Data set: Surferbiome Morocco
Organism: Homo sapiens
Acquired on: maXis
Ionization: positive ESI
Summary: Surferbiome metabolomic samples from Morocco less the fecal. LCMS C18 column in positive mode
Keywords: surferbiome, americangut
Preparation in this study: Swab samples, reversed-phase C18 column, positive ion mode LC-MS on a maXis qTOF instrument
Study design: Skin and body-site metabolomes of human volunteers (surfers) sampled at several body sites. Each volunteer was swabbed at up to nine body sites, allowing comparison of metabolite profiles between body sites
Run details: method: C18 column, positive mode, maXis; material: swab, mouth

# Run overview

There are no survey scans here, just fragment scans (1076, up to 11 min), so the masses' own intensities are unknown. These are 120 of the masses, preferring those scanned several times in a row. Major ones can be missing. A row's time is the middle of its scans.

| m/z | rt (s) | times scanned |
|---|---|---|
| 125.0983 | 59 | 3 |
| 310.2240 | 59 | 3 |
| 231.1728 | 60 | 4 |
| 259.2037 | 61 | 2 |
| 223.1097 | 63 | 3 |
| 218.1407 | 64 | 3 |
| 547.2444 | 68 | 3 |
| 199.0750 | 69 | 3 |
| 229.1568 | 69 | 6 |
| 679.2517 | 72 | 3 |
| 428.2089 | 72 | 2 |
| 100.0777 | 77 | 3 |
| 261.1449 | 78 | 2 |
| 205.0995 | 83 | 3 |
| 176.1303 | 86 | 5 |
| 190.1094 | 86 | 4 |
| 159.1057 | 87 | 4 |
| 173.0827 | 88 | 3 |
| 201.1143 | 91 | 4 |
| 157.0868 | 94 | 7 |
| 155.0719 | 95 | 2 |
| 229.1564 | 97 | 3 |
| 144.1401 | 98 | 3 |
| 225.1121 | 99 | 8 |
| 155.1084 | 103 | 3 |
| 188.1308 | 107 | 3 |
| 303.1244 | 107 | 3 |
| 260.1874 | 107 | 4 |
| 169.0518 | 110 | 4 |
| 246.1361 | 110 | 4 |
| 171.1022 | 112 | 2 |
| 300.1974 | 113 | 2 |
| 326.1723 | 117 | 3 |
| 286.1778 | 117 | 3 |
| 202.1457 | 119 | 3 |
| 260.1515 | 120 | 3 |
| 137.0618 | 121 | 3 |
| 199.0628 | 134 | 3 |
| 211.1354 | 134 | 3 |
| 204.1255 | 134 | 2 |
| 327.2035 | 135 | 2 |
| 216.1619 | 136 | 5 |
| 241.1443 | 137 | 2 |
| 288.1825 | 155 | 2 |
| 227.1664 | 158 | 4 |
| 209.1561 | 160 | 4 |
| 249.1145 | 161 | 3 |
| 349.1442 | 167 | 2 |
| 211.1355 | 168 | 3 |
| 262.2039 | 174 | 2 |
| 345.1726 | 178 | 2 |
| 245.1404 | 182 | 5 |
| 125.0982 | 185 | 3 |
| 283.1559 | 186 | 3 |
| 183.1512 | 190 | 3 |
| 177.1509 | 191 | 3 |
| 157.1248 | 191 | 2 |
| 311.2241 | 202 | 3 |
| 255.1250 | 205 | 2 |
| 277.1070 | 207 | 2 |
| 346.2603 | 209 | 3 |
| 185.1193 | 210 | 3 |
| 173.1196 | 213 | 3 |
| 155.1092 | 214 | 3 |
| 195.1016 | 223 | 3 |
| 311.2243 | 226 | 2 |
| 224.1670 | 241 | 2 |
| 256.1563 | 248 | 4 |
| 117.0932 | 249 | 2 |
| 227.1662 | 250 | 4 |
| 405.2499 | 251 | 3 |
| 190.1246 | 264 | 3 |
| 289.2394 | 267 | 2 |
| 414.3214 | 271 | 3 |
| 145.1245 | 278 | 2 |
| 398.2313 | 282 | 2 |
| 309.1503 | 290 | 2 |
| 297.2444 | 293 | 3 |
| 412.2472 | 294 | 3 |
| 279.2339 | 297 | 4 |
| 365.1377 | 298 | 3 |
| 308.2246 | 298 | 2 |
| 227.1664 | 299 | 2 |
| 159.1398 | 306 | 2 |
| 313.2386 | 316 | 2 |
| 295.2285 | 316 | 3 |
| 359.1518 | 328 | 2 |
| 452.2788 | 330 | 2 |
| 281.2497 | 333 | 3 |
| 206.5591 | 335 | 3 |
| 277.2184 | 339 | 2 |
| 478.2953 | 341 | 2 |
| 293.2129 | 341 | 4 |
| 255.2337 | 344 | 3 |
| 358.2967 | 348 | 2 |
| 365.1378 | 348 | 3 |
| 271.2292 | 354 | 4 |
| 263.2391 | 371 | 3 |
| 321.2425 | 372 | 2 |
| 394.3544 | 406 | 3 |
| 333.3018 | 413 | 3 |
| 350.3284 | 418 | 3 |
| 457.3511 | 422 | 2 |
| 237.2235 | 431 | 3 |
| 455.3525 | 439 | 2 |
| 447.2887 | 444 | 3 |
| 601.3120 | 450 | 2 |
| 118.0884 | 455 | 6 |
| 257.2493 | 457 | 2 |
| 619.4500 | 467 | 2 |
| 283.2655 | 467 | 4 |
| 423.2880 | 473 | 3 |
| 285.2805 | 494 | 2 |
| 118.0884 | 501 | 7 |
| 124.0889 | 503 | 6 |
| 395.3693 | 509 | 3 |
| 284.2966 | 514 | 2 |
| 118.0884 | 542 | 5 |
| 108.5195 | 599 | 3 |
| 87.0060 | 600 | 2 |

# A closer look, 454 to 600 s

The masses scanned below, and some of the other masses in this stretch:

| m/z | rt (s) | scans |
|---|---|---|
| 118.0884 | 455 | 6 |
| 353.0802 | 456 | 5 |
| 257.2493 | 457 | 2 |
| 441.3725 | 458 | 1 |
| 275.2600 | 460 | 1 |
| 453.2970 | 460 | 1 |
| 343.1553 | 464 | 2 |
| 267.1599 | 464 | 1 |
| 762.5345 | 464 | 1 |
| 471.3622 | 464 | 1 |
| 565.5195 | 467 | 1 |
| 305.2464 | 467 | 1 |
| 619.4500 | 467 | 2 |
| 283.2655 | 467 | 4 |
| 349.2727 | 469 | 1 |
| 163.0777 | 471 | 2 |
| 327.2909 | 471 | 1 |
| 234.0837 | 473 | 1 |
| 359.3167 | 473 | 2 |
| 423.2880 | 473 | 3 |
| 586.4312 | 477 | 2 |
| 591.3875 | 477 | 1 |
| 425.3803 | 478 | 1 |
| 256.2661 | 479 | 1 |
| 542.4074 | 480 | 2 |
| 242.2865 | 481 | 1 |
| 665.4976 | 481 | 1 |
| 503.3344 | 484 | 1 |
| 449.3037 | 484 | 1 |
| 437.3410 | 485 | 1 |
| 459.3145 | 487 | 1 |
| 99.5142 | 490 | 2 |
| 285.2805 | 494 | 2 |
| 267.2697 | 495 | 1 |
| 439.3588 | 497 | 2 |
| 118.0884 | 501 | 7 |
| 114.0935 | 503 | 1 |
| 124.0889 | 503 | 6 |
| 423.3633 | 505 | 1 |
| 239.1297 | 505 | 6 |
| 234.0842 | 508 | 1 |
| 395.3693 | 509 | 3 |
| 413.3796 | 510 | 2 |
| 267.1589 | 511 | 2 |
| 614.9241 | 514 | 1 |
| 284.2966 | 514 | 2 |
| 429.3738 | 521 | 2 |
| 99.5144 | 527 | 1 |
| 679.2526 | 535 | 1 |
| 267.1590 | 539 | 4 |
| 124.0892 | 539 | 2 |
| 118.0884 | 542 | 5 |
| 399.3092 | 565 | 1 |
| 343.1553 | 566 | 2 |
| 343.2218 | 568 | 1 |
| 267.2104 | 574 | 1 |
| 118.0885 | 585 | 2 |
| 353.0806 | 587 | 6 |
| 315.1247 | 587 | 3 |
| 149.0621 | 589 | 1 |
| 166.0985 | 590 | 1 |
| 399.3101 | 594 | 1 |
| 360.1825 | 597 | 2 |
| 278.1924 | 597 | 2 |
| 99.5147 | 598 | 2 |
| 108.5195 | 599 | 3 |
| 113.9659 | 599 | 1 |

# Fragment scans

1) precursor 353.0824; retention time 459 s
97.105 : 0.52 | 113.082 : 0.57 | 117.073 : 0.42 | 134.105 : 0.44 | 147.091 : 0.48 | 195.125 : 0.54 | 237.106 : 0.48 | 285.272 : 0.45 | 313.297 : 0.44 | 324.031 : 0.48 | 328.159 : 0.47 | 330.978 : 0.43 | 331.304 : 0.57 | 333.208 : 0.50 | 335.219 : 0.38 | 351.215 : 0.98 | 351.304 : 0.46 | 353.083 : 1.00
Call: Best ion formula, uncertain: C18H18KO5+. Another ion of the same compound would help confirm this. Some main peaks are unassigned, so the spectrum may be mixed.

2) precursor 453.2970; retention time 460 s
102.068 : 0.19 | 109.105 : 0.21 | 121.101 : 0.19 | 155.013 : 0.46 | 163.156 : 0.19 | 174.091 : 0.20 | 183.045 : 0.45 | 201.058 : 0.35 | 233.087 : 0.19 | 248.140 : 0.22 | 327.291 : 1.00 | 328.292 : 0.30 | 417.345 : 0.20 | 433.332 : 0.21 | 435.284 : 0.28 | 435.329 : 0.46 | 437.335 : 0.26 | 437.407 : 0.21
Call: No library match. Formula: undetermined. Neutral losses: H2O to 435.284. Small ions: 163.156 C6H19N4O+.

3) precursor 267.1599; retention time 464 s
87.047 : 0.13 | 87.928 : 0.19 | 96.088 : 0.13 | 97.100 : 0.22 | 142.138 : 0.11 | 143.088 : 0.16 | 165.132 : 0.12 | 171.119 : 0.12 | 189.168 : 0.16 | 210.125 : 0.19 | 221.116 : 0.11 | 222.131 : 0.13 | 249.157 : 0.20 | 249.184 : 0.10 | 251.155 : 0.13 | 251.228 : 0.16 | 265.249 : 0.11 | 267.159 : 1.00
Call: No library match. Formula: undetermined. Small ions: 97.100 C7H13+, 87.047 C4H7O2+.

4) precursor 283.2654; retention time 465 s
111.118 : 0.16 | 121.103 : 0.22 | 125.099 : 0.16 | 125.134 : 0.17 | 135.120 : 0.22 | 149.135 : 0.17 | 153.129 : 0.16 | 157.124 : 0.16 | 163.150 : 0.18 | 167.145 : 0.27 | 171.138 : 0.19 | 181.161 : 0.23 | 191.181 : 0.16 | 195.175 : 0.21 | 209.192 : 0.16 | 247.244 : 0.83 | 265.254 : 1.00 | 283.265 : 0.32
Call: Composition C18H35O2+; not identified further.
Peaks: 111.118 = C8H15+ loss of C10H20O2 | 121.103 = C9H13+ | 125.134 = C9H17+ loss of C9H18O2 | 135.120 = C10H15+ | 149.135 = C11H17+ | 153.129 = C10H17O+ loss of C8H18O | 157.124 = C9H17O2+ loss of C9H18 | 167.145 = C11H19O+ loss of C7H16O | 171.138 = C10H19O2+ loss of C8H16 | 181.161 = C12H21O+ loss of C6H14O | 195.175 = C13H23O+ loss of C5H12O | 209.192 = C14H25O+ loss of C4H10O | 247.244 = C18H31+ loss of 2 H2O | 265.254 = C18H33O+ loss of H2O | 283.265 = C18H35O2+ precursor

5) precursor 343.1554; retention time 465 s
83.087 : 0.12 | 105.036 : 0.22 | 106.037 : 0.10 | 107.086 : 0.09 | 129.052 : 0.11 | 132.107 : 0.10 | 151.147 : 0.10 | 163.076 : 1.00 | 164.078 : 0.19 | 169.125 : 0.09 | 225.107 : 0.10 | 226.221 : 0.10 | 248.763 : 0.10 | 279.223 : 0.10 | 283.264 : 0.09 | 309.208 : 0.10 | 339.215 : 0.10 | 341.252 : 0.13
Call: [M+H]+ of C20H22O5; probably Di(propylene glycol) dibenzoate, CC(COCC(C)OC(=O)c1ccccc1)OC(=O)c1ccccc1 or a near isomer.
Structure candidates for C20H22O5 [M+H]+, most likely first: Di(propylene glycol) dibenzoate, CC(COCC(C)OC(=O)c1ccccc1)OC(=O)c1ccccc1 (0.47) | 2-(2-benzoyloxypropoxy)propyl benzoate, CC(COC(=O)c1ccccc1)OCC(C)OC(=O)c1ccccc1 (0.06) | 3-(3-benzoyloxypropoxy)propyl benzoate, O=C(OCCCOCCCOC(=O)c1ccccc1)c1ccccc1 (0.06) | none of these (0.41)
Peaks: 83.087 = C6H11+ | 107.086 = C8H11+ | 163.076 = C10H11O2+ loss of C10H12O3 | 169.125 = C10H17O2+ loss of C10H6O3

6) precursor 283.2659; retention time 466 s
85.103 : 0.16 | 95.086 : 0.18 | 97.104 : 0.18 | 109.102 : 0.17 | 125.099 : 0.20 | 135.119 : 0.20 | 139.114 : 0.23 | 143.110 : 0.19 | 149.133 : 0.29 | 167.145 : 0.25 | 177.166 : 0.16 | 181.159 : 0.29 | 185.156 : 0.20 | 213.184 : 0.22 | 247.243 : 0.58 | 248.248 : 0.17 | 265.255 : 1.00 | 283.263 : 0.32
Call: Composition C18H35O2+; not identified further.
Peaks: 85.103 = C6H13+ loss of C12H22O2 | 95.086 = C7H11+ loss of C11H24O2 | 109.102 = C8H13+ loss of C10H22O2 | 135.119 = C10H15+ | 139.114 = C9H15O+ loss of C9H20O | 149.133 = C11H17+ | 167.145 = C11H19O+ loss of C7H16O | 181.159 = C12H21O+ loss of C6H14O | 185.156 = C11H21O2+ loss of C7H14 | 247.243 = C18H31+ loss of 2 H2O | 265.255 = C18H33O+ loss of H2O | 283.263 = C18H35O2+ precursor

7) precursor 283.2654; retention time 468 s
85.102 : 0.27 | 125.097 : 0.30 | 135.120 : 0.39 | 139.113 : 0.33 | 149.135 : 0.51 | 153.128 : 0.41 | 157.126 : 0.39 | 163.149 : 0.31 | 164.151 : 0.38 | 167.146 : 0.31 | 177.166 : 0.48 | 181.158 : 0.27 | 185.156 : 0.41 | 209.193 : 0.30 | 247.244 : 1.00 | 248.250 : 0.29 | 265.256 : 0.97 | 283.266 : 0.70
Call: Composition C18H35O2+; not identified further.
Peaks: 85.102 = C6H13+ loss of C12H22O2 | 125.097 = C8H13O+ loss of C10H22O | 139.113 = C9H15O+ loss of C9H20O | 149.135 = C11H17+ | 153.128 = C10H17O+ loss of C8H18O | 167.146 = C11H19O+ loss of C7H16O | 181.158 = C12H21O+ loss of C6H14O | 185.156 = C11H21O2+ loss of C7H14 | 209.193 = C14H25O+ loss of C4H10O | 247.244 = C18H31+ loss of 2 H2O | 265.256 = C18H33O+ loss of H2O | 283.266 = C18H35O2+ precursor

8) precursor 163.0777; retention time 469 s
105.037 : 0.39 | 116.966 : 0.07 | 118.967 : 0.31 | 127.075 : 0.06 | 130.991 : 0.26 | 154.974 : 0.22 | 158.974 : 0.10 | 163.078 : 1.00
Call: Best ion formula, uncertain: C10H11O2+. A better scan would help confirm this.

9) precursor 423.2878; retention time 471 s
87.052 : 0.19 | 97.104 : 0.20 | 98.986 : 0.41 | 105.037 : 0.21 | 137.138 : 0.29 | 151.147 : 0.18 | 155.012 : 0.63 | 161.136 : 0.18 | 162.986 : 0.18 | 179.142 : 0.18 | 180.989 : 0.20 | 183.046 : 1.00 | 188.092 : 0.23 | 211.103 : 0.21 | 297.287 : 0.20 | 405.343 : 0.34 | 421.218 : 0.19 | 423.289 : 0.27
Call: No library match. Formula: undetermined.

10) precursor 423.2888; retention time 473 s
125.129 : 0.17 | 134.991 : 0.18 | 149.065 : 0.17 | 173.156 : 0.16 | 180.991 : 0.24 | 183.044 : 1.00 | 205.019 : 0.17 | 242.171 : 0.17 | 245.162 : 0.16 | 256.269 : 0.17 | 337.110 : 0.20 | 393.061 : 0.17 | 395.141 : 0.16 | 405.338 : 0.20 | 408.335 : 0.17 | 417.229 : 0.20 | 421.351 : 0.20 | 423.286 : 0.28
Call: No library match. Formula: undetermined.

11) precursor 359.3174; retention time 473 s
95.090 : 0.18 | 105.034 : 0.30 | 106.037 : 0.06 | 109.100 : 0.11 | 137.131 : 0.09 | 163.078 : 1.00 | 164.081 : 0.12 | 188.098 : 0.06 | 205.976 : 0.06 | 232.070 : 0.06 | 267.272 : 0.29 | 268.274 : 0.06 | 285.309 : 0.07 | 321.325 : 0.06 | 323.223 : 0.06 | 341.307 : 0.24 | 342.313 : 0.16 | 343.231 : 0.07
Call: Likely formula C21H42O4 ([M+H]+, ion C21H43O4+). Some main peaks are unassigned, so the spectrum may be mixed.

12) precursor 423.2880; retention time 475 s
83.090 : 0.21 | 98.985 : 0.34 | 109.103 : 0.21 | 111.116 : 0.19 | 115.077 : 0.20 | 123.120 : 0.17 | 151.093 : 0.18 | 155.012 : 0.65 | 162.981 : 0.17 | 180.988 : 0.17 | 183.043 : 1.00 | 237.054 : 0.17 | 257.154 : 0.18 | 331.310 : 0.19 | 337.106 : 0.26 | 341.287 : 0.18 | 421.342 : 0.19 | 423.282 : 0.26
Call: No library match. Formula: undetermined. Small ions: 109.103 C8H13+.

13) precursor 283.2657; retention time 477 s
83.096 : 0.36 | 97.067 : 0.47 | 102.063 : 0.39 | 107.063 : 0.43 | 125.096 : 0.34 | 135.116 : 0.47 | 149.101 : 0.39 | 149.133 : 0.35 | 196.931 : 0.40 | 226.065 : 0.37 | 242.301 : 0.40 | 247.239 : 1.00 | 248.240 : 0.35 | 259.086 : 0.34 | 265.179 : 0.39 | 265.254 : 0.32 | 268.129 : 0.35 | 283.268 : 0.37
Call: Best ion formula, uncertain: C18H35O2+. Some main peaks are unassigned, so the spectrum may be mixed.

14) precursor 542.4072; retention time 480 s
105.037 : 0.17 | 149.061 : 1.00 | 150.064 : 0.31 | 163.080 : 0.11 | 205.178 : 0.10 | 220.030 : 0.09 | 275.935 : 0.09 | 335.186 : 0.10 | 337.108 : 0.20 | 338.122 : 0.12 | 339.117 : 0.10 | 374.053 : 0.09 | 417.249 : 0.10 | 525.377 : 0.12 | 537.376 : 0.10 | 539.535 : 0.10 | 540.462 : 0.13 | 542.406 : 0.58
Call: Best ion formula, uncertain: C30H56NO7+.

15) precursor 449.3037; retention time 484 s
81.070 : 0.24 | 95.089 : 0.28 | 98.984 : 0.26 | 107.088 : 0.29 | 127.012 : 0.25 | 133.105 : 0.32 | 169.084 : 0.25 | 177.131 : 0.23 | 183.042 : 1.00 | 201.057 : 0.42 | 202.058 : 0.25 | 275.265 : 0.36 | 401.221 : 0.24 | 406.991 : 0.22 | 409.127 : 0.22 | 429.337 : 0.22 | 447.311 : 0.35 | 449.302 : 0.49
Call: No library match. Formula: undetermined. Small ions: 107.088 C8H11+.

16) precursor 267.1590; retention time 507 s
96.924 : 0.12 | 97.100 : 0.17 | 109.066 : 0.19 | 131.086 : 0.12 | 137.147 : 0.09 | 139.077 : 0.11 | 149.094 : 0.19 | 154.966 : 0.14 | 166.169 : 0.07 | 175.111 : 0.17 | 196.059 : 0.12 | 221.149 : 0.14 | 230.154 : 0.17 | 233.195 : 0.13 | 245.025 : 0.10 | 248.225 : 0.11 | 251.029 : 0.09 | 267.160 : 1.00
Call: Best ion formula, uncertain: C15H23O4+. This spectrum alone may not be enough to confirm it.

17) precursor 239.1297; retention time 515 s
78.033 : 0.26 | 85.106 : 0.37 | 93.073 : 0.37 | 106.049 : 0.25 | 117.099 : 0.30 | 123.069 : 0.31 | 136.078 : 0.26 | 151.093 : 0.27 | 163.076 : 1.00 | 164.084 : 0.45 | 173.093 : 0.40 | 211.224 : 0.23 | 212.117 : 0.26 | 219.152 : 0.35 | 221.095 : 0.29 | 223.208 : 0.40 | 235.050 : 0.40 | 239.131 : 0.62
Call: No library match. Formula: undetermined. Neutral losses: HCN to 212.117, C6H10O4 to 93.073.

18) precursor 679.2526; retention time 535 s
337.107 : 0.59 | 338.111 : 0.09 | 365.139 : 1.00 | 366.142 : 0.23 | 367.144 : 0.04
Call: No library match. Tentative formulas, best first: C29H43O18+ 0.24.

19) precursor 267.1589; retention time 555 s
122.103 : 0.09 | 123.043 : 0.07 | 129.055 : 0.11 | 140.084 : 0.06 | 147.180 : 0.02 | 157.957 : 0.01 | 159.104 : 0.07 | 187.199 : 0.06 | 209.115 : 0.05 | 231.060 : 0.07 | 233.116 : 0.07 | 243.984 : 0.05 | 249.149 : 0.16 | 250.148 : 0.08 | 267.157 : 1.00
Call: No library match. Formula: undetermined. Neutral losses: H2O to 249.149.

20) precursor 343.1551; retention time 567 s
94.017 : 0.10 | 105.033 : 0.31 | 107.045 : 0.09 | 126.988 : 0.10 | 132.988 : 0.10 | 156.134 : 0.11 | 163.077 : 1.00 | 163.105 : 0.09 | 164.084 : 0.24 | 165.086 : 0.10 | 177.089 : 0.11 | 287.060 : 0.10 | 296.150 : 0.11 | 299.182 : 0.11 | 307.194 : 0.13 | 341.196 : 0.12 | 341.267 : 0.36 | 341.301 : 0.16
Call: [M+H]+ of C20H22O5; probably Di(propylene glycol) dibenzoate, CC(COCC(C)OC(=O)c1ccccc1)OC(=O)c1ccccc1 or a near isomer.
Structure candidates for C20H22O5 [M+H]+, most likely first: Di(propylene glycol) dibenzoate, CC(COCC(C)OC(=O)c1ccccc1)OC(=O)c1ccccc1 (0.43) | 2-(2-benzoyloxypropoxy)propyl benzoate, CC(COC(=O)c1ccccc1)OCC(C)OC(=O)c1ccccc1 (0.06) | 3-(3-benzoyloxypropoxy)propyl benzoate, O=C(OCCCOCCCOC(=O)c1ccccc1)c1ccccc1 (0.05) | none of these (0.46)
Peaks: 105.033 = C7H5O+ | 163.077 = C10H11O2+ loss of C10H12O3

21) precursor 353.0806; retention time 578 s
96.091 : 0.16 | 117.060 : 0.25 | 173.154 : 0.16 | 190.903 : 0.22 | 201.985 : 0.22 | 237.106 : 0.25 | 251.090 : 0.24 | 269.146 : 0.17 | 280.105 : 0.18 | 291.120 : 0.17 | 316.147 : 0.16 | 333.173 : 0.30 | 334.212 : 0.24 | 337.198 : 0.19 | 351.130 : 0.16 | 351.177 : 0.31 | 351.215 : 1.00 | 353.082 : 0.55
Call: Best ion formula, uncertain: C18H18KO5+. Another ion of the same compound would help confirm this. Some main peaks are unassigned, so the spectrum may be mixed.

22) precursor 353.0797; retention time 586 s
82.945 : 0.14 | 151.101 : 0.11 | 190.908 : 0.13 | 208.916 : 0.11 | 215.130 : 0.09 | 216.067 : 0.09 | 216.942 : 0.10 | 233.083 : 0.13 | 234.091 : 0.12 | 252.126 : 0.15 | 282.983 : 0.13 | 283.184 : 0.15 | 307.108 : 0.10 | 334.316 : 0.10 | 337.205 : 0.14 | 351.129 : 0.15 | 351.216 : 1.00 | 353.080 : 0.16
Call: Best ion formula, uncertain: C18H18KO5+. Another ion of the same compound would help confirm this. Some main peaks are unassigned, so the spectrum may be mixed.

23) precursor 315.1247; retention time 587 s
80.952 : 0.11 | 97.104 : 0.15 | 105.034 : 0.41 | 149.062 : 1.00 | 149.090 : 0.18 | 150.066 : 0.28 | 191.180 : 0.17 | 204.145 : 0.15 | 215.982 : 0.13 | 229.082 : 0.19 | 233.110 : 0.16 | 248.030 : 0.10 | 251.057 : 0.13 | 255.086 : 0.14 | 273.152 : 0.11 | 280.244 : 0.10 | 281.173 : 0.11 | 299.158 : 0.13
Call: Tentatively Diethylene glycol dibenzoate, O=C(OCCOCCOC(=O)c1ccccc1)c1ccccc1 (C18H18O5, [M+H]+).

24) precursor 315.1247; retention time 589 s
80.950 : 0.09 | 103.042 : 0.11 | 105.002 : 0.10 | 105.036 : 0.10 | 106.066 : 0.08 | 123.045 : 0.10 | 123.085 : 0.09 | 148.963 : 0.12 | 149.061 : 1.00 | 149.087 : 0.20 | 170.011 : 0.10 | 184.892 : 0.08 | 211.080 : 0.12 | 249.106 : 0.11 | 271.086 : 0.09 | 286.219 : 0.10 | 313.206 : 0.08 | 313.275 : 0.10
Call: Best ion formula, uncertain: C18H19O5+.
Structure candidates for C18H18O5 [M+H]+, most likely first: Diethylene glycol dibenzoate, O=C(OCCOCCOC(=O)c1ccccc1)c1ccccc1 (0.31) | none of these (0.69)
Peaks: 105.036 = C7H5O+ | 123.045 = C7H7O2+ loss of C11H12O3 | 149.061 = C9H9O2+ loss of C9H10O3

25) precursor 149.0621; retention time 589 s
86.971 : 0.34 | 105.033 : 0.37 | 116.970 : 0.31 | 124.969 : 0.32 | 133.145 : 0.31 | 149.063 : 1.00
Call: Best ion formula, uncertain: C9H9O2+. A better scan would help confirm this.

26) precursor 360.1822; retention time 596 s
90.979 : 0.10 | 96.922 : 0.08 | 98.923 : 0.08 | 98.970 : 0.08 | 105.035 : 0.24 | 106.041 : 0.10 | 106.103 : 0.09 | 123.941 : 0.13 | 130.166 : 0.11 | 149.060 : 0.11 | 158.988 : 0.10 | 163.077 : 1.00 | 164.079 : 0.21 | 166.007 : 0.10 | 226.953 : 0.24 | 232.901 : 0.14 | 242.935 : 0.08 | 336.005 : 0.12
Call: Best ion formula, uncertain: C20H26NO5+.
Peaks: 105.035 = C7H5O+ | 149.060 = C9H9O2+ | 163.077 = C10H11O2+ loss of C10H15NO3

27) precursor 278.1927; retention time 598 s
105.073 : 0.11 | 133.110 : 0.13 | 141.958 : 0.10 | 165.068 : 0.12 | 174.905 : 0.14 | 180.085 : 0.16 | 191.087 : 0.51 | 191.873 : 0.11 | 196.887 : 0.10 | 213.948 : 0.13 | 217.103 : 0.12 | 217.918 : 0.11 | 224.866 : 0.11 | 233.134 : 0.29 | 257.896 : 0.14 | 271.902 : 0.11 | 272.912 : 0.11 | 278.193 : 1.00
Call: Best ion formula, uncertain: C20H24N+.

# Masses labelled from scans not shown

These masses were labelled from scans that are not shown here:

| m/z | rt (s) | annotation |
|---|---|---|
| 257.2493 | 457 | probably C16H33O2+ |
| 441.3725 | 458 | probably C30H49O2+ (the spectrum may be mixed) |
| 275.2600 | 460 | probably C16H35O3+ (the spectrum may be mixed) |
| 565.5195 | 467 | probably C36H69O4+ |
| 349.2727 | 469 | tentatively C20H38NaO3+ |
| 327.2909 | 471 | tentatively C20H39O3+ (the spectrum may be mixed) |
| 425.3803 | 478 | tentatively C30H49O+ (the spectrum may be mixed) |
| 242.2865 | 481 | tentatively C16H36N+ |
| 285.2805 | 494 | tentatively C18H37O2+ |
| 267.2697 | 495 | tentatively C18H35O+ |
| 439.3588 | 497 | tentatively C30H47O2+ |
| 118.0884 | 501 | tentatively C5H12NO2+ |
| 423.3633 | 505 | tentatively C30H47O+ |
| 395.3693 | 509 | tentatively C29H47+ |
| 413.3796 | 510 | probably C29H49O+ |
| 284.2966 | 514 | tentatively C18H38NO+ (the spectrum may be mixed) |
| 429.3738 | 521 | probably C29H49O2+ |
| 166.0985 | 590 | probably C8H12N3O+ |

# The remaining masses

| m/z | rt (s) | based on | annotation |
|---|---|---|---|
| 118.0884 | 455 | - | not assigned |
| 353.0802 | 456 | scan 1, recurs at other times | tentatively C18H18KO5+ (the spectrum may be mixed) (perhaps background, or a peak's tail) |
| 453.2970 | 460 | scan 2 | not assigned |
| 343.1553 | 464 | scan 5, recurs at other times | likely Di(propylene glycol) dibenzoate or an isomer, C20H22O5 [M+H]+, usually a lab contaminant (perhaps background, or a peak's tail) |
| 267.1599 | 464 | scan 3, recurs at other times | not assigned (perhaps background, or a peak's tail) |
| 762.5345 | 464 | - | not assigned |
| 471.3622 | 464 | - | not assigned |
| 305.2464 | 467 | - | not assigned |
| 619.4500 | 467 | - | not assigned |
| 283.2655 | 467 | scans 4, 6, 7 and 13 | C18H35O2+ |
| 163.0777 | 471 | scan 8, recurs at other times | tentatively C10H11O2+ (perhaps background, or a peak's tail) |
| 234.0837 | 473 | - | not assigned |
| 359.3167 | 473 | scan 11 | probably C21H42O4 [M+H]+ (the spectrum may be mixed) |
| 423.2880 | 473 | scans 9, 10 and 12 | not assigned |
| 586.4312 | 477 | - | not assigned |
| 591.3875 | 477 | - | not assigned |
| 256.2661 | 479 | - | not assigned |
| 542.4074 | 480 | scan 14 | tentatively C30H56NO7+ |
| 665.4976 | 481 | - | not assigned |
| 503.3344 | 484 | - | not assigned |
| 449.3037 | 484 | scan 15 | not assigned |
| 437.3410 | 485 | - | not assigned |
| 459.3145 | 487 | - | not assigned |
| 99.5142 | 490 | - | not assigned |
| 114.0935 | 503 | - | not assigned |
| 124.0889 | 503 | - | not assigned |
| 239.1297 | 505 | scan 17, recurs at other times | not assigned (perhaps background, or a peak's tail) |
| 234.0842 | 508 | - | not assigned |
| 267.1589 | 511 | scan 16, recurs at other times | tentatively C15H23O4+ (perhaps background, or a peak's tail) |
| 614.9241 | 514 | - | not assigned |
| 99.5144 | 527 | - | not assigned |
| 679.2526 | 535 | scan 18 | not assigned |
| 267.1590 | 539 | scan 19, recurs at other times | not assigned (perhaps background, or a peak's tail) |
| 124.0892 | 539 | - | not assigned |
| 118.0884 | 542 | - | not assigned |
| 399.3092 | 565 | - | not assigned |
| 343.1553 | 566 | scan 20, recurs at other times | likely Di(propylene glycol) dibenzoate or an isomer, C20H22O5 [M+H]+, usually a lab contaminant (perhaps background, or a peak's tail) |
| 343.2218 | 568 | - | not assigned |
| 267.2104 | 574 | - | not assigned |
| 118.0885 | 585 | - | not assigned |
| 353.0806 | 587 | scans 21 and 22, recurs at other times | tentatively C18H18KO5+ (the spectrum may be mixed) (perhaps background, or a peak's tail) |
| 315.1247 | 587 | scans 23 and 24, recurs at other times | tentatively Diethylene glycol dibenzoate, C18H18O5 [M+H]+, usually a lab contaminant (perhaps background, or a peak's tail) |
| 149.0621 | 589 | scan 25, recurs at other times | tentatively C9H9O2+ (perhaps background, or a peak's tail) |
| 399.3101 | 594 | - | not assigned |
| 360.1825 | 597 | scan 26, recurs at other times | tentatively C20H26NO5+ (perhaps background, or a peak's tail) |
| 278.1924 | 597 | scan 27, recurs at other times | tentatively C20H24N+ (perhaps background, or a peak's tail) |
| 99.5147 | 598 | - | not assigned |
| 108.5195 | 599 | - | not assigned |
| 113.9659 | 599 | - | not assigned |